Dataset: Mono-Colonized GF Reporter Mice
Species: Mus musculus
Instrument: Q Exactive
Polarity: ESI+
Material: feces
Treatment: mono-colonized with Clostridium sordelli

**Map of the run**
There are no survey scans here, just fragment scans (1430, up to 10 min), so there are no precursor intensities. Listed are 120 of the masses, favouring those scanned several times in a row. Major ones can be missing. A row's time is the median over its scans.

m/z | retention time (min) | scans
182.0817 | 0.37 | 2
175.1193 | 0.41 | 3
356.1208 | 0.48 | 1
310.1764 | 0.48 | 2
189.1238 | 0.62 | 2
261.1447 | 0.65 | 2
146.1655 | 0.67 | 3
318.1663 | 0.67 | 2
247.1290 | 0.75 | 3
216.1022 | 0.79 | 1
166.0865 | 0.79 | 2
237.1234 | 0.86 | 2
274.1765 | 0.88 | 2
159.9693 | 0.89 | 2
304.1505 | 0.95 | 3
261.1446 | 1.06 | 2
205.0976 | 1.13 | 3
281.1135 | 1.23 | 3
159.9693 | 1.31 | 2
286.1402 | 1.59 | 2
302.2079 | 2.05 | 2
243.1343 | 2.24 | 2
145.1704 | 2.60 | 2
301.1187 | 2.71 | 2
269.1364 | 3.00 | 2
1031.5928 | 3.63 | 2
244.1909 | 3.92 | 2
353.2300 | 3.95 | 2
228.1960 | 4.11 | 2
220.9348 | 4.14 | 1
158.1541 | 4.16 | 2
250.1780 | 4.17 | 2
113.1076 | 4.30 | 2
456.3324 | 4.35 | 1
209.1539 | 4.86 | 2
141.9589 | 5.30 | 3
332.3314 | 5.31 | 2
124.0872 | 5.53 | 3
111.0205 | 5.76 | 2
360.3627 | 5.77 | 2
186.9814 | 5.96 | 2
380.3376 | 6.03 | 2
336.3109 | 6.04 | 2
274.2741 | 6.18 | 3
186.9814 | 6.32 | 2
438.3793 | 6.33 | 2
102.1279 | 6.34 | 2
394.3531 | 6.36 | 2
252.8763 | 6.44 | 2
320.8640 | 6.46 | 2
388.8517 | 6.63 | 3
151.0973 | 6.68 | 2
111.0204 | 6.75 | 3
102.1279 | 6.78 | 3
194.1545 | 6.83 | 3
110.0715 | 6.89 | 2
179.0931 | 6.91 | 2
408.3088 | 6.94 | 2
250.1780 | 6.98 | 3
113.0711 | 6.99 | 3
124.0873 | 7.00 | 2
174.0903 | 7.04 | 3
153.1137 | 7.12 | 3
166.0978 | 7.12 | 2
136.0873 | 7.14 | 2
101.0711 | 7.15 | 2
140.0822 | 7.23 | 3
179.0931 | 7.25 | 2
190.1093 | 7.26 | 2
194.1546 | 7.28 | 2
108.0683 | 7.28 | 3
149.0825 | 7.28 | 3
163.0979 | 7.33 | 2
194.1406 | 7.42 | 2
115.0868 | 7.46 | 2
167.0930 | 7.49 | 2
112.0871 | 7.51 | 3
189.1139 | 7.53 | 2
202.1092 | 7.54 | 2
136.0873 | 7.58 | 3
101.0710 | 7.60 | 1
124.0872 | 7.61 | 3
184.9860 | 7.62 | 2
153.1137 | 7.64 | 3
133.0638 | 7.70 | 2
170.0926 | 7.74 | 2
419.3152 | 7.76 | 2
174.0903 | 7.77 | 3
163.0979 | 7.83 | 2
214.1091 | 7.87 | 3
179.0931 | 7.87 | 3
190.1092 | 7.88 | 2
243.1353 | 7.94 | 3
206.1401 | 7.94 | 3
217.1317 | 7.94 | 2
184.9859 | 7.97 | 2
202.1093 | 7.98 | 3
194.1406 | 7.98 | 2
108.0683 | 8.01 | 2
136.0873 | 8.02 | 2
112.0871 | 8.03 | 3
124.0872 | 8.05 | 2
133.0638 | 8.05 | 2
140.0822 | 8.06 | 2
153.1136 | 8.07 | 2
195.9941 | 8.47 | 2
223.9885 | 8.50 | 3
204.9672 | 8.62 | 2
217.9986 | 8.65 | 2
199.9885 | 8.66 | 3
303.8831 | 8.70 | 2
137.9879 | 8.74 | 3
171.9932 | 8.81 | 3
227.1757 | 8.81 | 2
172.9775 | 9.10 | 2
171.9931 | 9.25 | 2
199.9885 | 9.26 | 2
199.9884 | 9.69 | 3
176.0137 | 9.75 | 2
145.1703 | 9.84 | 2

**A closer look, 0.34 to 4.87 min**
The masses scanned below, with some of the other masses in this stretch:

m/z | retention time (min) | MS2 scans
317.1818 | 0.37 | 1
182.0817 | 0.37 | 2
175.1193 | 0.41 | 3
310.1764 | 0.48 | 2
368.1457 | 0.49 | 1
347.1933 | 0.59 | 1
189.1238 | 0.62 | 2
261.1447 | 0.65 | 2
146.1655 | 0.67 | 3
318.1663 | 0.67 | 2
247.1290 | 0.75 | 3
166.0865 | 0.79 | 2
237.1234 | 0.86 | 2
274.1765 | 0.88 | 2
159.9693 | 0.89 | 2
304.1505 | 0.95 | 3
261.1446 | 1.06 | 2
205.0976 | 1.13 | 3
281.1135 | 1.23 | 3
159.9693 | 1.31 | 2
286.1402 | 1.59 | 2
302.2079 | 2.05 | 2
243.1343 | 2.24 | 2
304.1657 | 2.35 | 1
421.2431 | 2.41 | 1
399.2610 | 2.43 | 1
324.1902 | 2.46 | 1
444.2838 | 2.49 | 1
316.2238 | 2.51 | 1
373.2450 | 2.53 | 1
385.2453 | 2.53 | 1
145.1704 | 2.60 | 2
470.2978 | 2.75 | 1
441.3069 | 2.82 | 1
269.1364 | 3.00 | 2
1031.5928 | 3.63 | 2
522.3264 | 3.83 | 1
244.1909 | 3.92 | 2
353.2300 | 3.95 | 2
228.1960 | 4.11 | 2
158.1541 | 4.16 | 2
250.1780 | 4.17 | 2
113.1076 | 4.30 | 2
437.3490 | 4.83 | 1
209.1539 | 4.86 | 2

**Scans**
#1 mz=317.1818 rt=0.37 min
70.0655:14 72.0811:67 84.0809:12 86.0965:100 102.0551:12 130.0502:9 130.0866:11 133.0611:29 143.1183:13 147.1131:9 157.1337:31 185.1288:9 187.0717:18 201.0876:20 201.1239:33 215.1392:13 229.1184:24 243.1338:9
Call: C13H25N4O5+; most likely C13H24N4O5 as [M+H]+. No structure assigned.
Peak assignments: 70.0655 C4H8N+; 72.0811 C4H10N+; 84.0809 C5H10N+; 86.0965 C5H12N+; 102.0551 C4H8NO2+; 130.0502 C5H8NO3+; 130.0866 C6H12NO2+; 133.0611 C4H9N2O3+; 143.1183 C7H15N2O+; 147.1131 C6H15N2O2+; 157.1337 C8H17N2O+; 185.1288 C9H17N2O2+; 187.0717 C7H11N2O4+; 201.0876 C8H13N2O4+; 201.1239 C9H17N2O3+; 215.1392 C10H19N2O3+; 229.1184 C10H17N2O4+; 243.1338 C11H19N2O4+

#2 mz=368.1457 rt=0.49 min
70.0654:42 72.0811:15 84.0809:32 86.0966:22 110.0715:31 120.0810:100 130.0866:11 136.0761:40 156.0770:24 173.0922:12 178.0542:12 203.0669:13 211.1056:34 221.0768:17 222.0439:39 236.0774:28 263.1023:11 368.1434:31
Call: C16H22N3O7+; most likely C16H21N3O7 as [M+H]+. No structure assigned.
Peak assignments: 70.0654 C4H8N+; 72.0811 C4H10N+; 84.0809 C5H10N+; 86.0966 C5H12N+; 110.0715 C5H8N3+; 120.0810 C8H10N+; 130.0866 C6H12NO2+; 136.0761 C8H10NO+; 156.0770 C6H10N3O2+; 173.0922 C7H13N2O3+; 203.0669 C7H11N2O5+; 221.0768 C7H13N2O6+; 236.0774 C8H14NO7+; 263.1023 C13H15N2O4+; 368.1434 precursor

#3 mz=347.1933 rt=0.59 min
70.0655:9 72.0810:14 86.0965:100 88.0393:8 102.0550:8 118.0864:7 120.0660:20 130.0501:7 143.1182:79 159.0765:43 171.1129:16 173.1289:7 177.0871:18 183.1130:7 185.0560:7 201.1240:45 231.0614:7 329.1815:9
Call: C14H27N4O6+; most likely C14H26N4O6 as [M+H]+. No structure assigned. Likely class: Polypeptides.
Peak assignments: 70.0655 C4H8N+; 72.0810 C4H10N+; 86.0965 C5H12N+; 88.0393 C3H6NO2+; 102.0550 C4H8NO2+; 118.0864 C5H12NO2+; 120.0660 C4H10NO3+; 130.0501 C5H8NO3+; 143.1182 C7H15N2O+; 159.0765 C6H11N2O3+; 171.1129 C8H15N2O2+; 173.1289 C8H17N2O2+; 177.0871 C6H13N2O4+; 183.1130 C9H15N2O2+; 185.0560 C7H9N2O4+; 201.1240 C9H17N2O3+; 231.0614 C8H11N2O6+; 329.1815 C14H25N4O5+

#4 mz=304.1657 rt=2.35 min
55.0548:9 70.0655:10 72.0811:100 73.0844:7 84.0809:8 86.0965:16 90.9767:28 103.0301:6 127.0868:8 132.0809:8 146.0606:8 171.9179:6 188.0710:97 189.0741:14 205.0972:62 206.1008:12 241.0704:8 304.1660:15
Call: [M+H]+ of Val-trp (C16H21N3O3); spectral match. CC(C)C(N)C(=O)NC(Cc1c[nH]c2ccccc12)C(=O)O.
Peak assignments: 55.0548 C4H7+; 70.0655 C4H8N+; 72.0811 C4H10N+ valine immonium; 84.0809 C5H10N+; 86.0965 C5H12N+; 127.0868 C6H11N2O+; 132.0809 C9H10N+; 146.0606 C9H8NO+; 188.0710 C11H10NO2+; 205.0972 C11H13N2O2+; 304.1660 precursor

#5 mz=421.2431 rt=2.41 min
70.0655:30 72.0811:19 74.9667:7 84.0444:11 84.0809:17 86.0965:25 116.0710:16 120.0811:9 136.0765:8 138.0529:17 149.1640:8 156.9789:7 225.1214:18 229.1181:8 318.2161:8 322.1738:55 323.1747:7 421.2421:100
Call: C19H34N4NaO5+; most likely C19H34N4O5 as [M+Na]+. No structure assigned.
Ranked candidates for C19H34N4O5 [M+Na]+: 0.09 CCC(C)C(N)C(=O)NC(C)C(=O)N1CCCC1C(=O)NC(C(=O)O)C(C)C (in silico); 0.05 CC(C)CC(N)C(=O)NC(C)C(=O)N1CCCC1C(=O)NC(C(=O)O)C(C)C (in silico); 0.86 none of these
Peak assignments: 70.0655 C4H8N+; 72.0811 C4H10N+; 84.0444 C4H6NO+; 84.0809 C5H10N+; 86.0965 C5H12N+; 116.0710 C5H10NO2+; 120.0811 C8H10N+; 136.0765 C8H10NO+; 138.0529 C5H9NNaO2+; 225.1214 C9H18N2NaO3+; 229.1181 C10H17N2O4+; 318.2161 C16H29N3NaO2+; 322.1738 C14H25N3NaO4+; 421.2421 precursor

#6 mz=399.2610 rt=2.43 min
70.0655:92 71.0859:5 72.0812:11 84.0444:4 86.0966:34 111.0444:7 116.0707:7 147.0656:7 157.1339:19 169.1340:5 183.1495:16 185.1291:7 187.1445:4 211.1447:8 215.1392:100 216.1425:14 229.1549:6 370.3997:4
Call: Appears at about the same time as scan 5, and the two masses fit one molecule, C19H34N4O5, as [M+Na]+ there and [M+H]+ here. So this ion is probably C19H35N4O5+.
Ranked candidates for C19H34N4O5 [M+H]+: 0.13 CCC(C)C(NC(=O)C(C)N)C(=O)N1CCCC1C(=O)NC(C(=O)O)C(C)C (in silico); 0.87 none of these
Peak assignments: 70.0655 C4H8N+; 71.0859 C5H11+; 72.0812 C4H10N+; 86.0966 C5H12N+; 111.0444 C6H7O2+; 116.0707 C5H10NO2+; 147.0656 C6H11O4+; 157.1339 C8H17N2O+; 169.1340 C9H17N2O+; 183.1495 C10H19N2O+; 185.1291 C9H17N2O2+; 187.1445 C9H19N2O2+; 211.1447 C11H19N2O2+; 215.1392 C10H19N2O3+; 229.1549 C11H21N2O3+

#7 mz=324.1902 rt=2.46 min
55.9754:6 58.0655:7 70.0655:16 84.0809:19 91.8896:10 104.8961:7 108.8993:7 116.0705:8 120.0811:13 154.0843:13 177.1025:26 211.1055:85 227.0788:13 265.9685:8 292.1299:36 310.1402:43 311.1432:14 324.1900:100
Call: C14H27N3NaO4+; most likely C14H27N3O4 as [M+Na]+. No structure assigned.
Peak assignments: 58.0655 C3H8N+; 70.0655 C4H8N+; 84.0809 C5H10N+; 116.0705 C5H10NO2+; 120.0811 C8H10N+; 154.0843 C6H13NNaO2+; 177.1025 C10H13N2O+; 211.1055 C8H16N2NaO3+; 324.1900 precursor

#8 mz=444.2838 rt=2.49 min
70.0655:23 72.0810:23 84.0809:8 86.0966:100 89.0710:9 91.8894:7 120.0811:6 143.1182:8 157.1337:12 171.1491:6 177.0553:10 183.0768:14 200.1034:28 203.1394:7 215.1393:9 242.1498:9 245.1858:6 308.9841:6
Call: C20H38N5O6+; most likely C20H37N5O6 as [M+H]+. No structure assigned.
Peak assignments: 70.0655 C4H8N+; 72.0810 C4H10N+; 84.0809 C5H10N+; 86.0966 C5H12N+; 89.0710 C3H9N2O+; 120.0811 C8H10N+; 143.1182 C7H15N2O+; 157.1337 C8H17N2O+; 171.1491 C9H19N2O+; 177.0553 C10H9O3+; 183.0768 C8H11N2O3+; 200.1034 C8H14N3O3+; 203.1394 C9H19N2O3+; 215.1393 C10H19N2O3+; 242.1498 C11H20N3O3+; 245.1858 C12H25N2O3+

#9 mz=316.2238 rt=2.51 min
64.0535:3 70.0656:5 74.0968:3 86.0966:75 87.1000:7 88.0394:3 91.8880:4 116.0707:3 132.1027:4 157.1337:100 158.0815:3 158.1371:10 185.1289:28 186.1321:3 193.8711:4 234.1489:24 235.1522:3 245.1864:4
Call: C15H30N3O4+; most likely C15H29N3O4 as [M+H]+. No structure assigned.
Ranked candidates for C15H29N3O4 [M+H]+: 0.08 Ala-Ile-Ile, CCC(C)C(NC(=O)C(NC(=O)C(C)N)C(C)CC)C(=O)O; 0.06 Ala-Ile-Leu, CCC(C)C(NC(=O)C(C)N)C(=O)NC(CC(C)C)C(=O)O; 0.05 Ala-Leu-Ile, CCC(C)C(NC(=O)C(CC(C)C)NC(=O)C(C)N)C(=O)O; 0.03 Ala-Leu-Leu, CC(C)CC(NC(=O)C(CC(C)C)NC(=O)C(C)N)C(=O)O; 0.78 none of these
Peak assignments: 70.0656 C4H8N+; 86.0966 C5H12N+; 132.1027 C6H14NO2+; 157.1337 C8H17N2O+; 185.1289 C9H17N2O2+; 234.1489 C14H20NO2+; 245.1864 C12H25N2O3+

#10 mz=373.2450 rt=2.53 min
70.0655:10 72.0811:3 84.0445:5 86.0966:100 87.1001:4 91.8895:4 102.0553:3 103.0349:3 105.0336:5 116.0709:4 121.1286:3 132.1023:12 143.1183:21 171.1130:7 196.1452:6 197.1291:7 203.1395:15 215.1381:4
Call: C17H33N4O5+; most likely C17H32N4O5 as [M+H]+. No structure assigned.
Peak assignments: 70.0655 C4H8N+; 84.0445 C4H6NO+; 86.0966 C5H12N+; 105.0336 C7H5O+; 132.1023 C6H14NO2+; 143.1183 C7H15N2O+; 171.1130 C8H15N2O2+; 196.1452 C10H18N3O+; 197.1291 C10H17N2O2+; 203.1395 C9H19N2O3+

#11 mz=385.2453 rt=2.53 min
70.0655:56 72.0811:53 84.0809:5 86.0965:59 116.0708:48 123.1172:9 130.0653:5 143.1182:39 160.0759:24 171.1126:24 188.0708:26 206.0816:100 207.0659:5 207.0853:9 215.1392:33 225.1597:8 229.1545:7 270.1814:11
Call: C18H33N4O5+; most likely C18H32N4O5 as [M+H]+. No structure assigned.
Peak assignments: 70.0655 C4H8N+; 72.0811 C4H10N+; 84.0809 C5H10N+; 86.0965 C5H12N+; 116.0708 C5H10NO2+; 123.1172 C9H15+; 130.0653 C9H8N+; 143.1182 C7H15N2O+; 160.0759 C10H10NO+; 171.1126 C8H15N2O2+; 188.0708 C11H10NO2+; 206.0816 C11H12NO3+; 207.0659 C11H11O4+; 215.1392 C10H19N2O3+; 225.1597 C12H21N2O2+; 229.1545 C11H21N2O3+; 270.1814 C13H24N3O3+

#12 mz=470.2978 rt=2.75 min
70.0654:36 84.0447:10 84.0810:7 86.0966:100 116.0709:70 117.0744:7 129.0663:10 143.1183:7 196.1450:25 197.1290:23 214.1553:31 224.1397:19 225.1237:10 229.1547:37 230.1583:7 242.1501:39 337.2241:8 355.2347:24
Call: C22H40N5O6+; most likely C22H39N5O6 as [M+H]+. No structure assigned.
Ranked candidates for C22H39N5O6 [M+H]+: 0.08 Gln-Leu-Leu-Pro, CC(C)CC(NC(=O)C(N)CCC(N)=O)C(=O)NC(CC(C)C)C(=O)N1CCCC1C(=O)O; 0.05 CCC(C)C(NC(=O)C(N)CCC(N)=O)C(=O)NC(CC(C)C)C(=O)N1CCCC1C(=O)O (in silico); 0.87 none of these
Peak assignments: 70.0654 C4H8N+; 84.0447 C4H6NO+; 84.0810 C5H10N+; 86.0966 C5H12N+; 116.0709 C5H10NO2+; 129.0663 C5H9N2O2+; 143.1183 C7H15N2O+; 196.1450 C10H18N3O+; 197.1290 C10H17N2O2+; 214.1553 C10H20N3O2+; 224.1397 C11H18N3O2+; 225.1237 C11H17N2O3+; 229.1547 C11H21N2O3+; 242.1501 C11H20N3O3+; 337.2241 C17H29N4O3+; 355.2347 C17H31N4O4+

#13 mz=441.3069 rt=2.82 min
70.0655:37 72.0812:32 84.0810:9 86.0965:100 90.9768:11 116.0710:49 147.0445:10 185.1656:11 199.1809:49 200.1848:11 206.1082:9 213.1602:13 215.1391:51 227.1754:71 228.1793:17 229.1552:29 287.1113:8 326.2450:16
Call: C22H41N4O5+; most likely C22H40N4O5 as [M+H]+. No structure assigned.
Peak assignments: 70.0655 C4H8N+; 72.0812 C4H10N+; 84.0810 C5H10N+; 86.0965 C5H12N+; 116.0710 C5H10NO2+; 147.0445 C9H7O2+; 185.1656 C10H21N2O+; 199.1809 C11H23N2O+; 213.1602 C11H21N2O2+; 215.1391 C10H19N2O3+; 227.1754 C12H23N2O2+; 229.1552 C11H21N2O3+; 326.2450 C17H32N3O3+

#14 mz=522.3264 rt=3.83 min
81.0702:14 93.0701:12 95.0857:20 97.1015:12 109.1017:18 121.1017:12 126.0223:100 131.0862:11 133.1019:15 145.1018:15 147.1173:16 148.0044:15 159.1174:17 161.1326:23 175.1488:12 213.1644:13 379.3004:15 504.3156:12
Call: Level 3: related to the [M+H-2H2O]+ ion of (((3a,4b,7a)-3,4,7-trihydroxy-24-oxocholan-24-yl)amino)ethanesulfonic acid, CC(CCC(=O)NCCS(=O)(=O)O)C1CCC2C3C(O)CC4C(O)C(O)CCC4(C)C3CCC12C, with +C3H6 (+42.0470 Da). Ion formula C29H48NO5S+. The scaffold is a hypothesis.
Peak assignments: 81.0702 C6H9+; 93.0701 C7H9+; 95.0857 C7H11+; 97.1015 C7H13+; 109.1017 C8H13+; 121.1017 C9H13+; 126.0223 C2H8NO3S+; 131.0862 C10H11+; 133.1019 C10H13+; 145.1018 C11H13+; 147.1173 C11H15+; 159.1174 C12H15+; 161.1326 C12H17+; 175.1488 C13H19+; 213.1644 C16H21+; 379.3004 C27H39O+

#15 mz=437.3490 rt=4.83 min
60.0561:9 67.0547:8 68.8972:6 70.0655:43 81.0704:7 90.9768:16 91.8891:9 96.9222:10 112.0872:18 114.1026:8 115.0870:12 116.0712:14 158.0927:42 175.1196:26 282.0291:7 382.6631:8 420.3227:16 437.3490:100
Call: C24H45N4O3+; most likely C24H44N4O3 as [M+H]+. No structure assigned. Likely class: Carboxylic acids and derivatives.
Peak assignments: 67.0547 C5H7+; 70.0655 C4H8N+; 81.0704 C6H9+; 112.0872 C5H10N3+; 114.1026 C5H12N3+; 115.0870 C5H11N2O+; 116.0712 C5H10NO2+; 158.0927 C6H12N3O2+; 175.1196 C6H15N4O2+; 420.3227 C24H42N3O3+; 437.3490 precursor

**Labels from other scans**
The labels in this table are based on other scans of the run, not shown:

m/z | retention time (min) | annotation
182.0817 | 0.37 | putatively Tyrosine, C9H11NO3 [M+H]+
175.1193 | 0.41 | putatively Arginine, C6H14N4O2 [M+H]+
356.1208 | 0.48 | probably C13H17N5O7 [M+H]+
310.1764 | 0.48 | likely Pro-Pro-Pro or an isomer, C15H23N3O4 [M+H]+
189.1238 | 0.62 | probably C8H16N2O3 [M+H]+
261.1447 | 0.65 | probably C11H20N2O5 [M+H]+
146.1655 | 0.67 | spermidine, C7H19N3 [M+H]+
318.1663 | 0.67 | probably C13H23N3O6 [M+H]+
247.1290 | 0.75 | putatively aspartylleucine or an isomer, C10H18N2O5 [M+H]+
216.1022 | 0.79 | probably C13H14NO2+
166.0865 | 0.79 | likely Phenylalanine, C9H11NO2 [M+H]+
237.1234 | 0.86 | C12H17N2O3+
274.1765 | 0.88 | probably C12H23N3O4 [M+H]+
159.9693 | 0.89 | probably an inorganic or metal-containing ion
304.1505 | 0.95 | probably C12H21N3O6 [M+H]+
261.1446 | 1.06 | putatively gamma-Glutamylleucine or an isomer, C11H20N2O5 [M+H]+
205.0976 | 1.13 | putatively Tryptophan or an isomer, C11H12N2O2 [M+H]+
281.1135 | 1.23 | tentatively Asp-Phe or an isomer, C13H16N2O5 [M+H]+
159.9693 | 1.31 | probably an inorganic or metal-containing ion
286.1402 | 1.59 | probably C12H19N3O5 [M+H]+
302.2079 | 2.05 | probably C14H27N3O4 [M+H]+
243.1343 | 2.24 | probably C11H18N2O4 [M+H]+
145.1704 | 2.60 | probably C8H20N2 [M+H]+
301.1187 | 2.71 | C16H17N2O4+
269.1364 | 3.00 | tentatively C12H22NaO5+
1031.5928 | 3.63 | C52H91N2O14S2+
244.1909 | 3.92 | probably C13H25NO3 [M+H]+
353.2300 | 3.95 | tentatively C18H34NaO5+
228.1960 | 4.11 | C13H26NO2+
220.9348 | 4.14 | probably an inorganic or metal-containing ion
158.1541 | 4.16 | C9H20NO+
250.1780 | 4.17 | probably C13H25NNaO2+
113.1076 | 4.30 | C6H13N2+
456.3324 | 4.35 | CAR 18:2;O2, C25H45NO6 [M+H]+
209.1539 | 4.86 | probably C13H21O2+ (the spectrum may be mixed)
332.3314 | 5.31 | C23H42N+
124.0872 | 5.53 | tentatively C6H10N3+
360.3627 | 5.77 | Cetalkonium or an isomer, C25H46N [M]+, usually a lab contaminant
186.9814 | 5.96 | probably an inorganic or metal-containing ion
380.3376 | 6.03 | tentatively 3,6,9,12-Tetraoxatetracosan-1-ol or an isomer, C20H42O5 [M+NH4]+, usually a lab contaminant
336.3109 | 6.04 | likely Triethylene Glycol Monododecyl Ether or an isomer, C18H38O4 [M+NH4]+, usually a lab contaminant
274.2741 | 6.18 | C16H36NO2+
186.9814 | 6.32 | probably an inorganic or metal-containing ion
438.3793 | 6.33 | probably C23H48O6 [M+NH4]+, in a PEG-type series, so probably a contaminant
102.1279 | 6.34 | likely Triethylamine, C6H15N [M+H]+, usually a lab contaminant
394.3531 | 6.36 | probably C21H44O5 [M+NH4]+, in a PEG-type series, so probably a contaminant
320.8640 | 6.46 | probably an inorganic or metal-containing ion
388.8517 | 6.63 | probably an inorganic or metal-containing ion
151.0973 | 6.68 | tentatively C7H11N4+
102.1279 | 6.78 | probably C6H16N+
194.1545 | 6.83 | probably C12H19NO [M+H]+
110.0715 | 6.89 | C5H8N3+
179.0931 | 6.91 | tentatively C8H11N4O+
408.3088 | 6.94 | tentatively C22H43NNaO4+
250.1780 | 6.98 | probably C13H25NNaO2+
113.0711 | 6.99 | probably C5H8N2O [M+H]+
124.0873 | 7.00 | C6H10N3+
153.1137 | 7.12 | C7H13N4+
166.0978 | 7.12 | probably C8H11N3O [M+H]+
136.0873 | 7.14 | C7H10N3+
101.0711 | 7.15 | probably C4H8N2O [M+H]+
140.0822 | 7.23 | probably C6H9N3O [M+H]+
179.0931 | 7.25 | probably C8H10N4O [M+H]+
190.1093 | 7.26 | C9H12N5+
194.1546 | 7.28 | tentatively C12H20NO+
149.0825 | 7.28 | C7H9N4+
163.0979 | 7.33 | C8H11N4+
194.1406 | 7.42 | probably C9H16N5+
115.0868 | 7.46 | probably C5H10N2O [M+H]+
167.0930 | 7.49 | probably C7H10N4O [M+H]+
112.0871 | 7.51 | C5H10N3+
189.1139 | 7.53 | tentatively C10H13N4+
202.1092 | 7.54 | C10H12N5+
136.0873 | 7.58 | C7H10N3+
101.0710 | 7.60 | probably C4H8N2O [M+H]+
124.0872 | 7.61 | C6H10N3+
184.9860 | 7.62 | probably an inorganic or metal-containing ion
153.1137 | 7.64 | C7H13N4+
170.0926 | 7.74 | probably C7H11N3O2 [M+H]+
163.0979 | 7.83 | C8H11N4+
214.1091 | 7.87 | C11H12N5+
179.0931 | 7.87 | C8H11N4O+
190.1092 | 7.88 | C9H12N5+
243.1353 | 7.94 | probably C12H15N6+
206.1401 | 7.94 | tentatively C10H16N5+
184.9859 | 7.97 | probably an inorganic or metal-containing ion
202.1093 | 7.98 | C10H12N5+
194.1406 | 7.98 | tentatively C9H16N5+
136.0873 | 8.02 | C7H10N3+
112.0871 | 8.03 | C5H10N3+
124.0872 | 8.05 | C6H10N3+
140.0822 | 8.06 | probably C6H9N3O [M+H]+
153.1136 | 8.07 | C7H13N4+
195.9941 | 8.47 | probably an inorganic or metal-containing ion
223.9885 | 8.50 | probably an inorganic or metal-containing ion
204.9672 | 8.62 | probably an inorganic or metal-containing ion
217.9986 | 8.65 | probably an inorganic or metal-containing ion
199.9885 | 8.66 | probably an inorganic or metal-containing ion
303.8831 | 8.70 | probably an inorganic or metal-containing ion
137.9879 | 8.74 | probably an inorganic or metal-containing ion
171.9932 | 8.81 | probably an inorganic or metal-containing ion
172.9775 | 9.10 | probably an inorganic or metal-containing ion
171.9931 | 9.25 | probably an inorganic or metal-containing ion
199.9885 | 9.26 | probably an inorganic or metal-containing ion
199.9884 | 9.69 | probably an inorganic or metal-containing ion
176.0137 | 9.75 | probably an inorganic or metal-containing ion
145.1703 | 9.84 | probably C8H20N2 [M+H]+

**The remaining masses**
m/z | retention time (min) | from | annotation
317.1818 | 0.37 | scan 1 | probably C13H24N4O5 [M+H]+
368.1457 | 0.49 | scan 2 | probably C16H21N3O7 [M+H]+
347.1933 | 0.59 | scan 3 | probably C14H26N4O6 [M+H]+
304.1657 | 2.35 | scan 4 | putatively Val-trp, C16H21N3O3 [M+H]+
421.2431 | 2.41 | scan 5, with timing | probably [M+Na]+ of the molecule that gives 399.2610 (C19H34N4O5)
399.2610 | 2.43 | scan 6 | probably C19H34N4O5 [M+H]+
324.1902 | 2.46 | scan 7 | probably C14H27N3O4 [M+Na]+
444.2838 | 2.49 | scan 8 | probably C20H37N5O6 [M+H]+
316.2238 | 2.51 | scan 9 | probably C15H29N3O4 [M+H]+
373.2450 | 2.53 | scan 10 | probably C17H32N4O5 [M+H]+
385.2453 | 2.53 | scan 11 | probably C18H32N4O5 [M+H]+
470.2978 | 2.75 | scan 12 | probably C22H39N5O6 [M+H]+
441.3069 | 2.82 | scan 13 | probably C22H40N4O5 [M+H]+
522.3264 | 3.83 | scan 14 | C29H48NO5S+
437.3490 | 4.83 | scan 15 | probably C24H44N4O3 [M+H]+
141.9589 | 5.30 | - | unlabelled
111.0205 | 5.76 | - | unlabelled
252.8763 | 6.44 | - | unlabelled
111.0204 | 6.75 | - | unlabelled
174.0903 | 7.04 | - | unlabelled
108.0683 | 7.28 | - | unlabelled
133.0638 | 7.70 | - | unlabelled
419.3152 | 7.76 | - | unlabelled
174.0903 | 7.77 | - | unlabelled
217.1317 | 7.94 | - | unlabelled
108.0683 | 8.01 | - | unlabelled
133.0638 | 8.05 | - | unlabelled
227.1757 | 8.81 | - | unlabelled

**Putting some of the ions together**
- At 2.43 min, 2 masses probably come from one molecule, C19H34N4O5: 399.2610 [M+H]+ and 421.2431 [M+Na]+.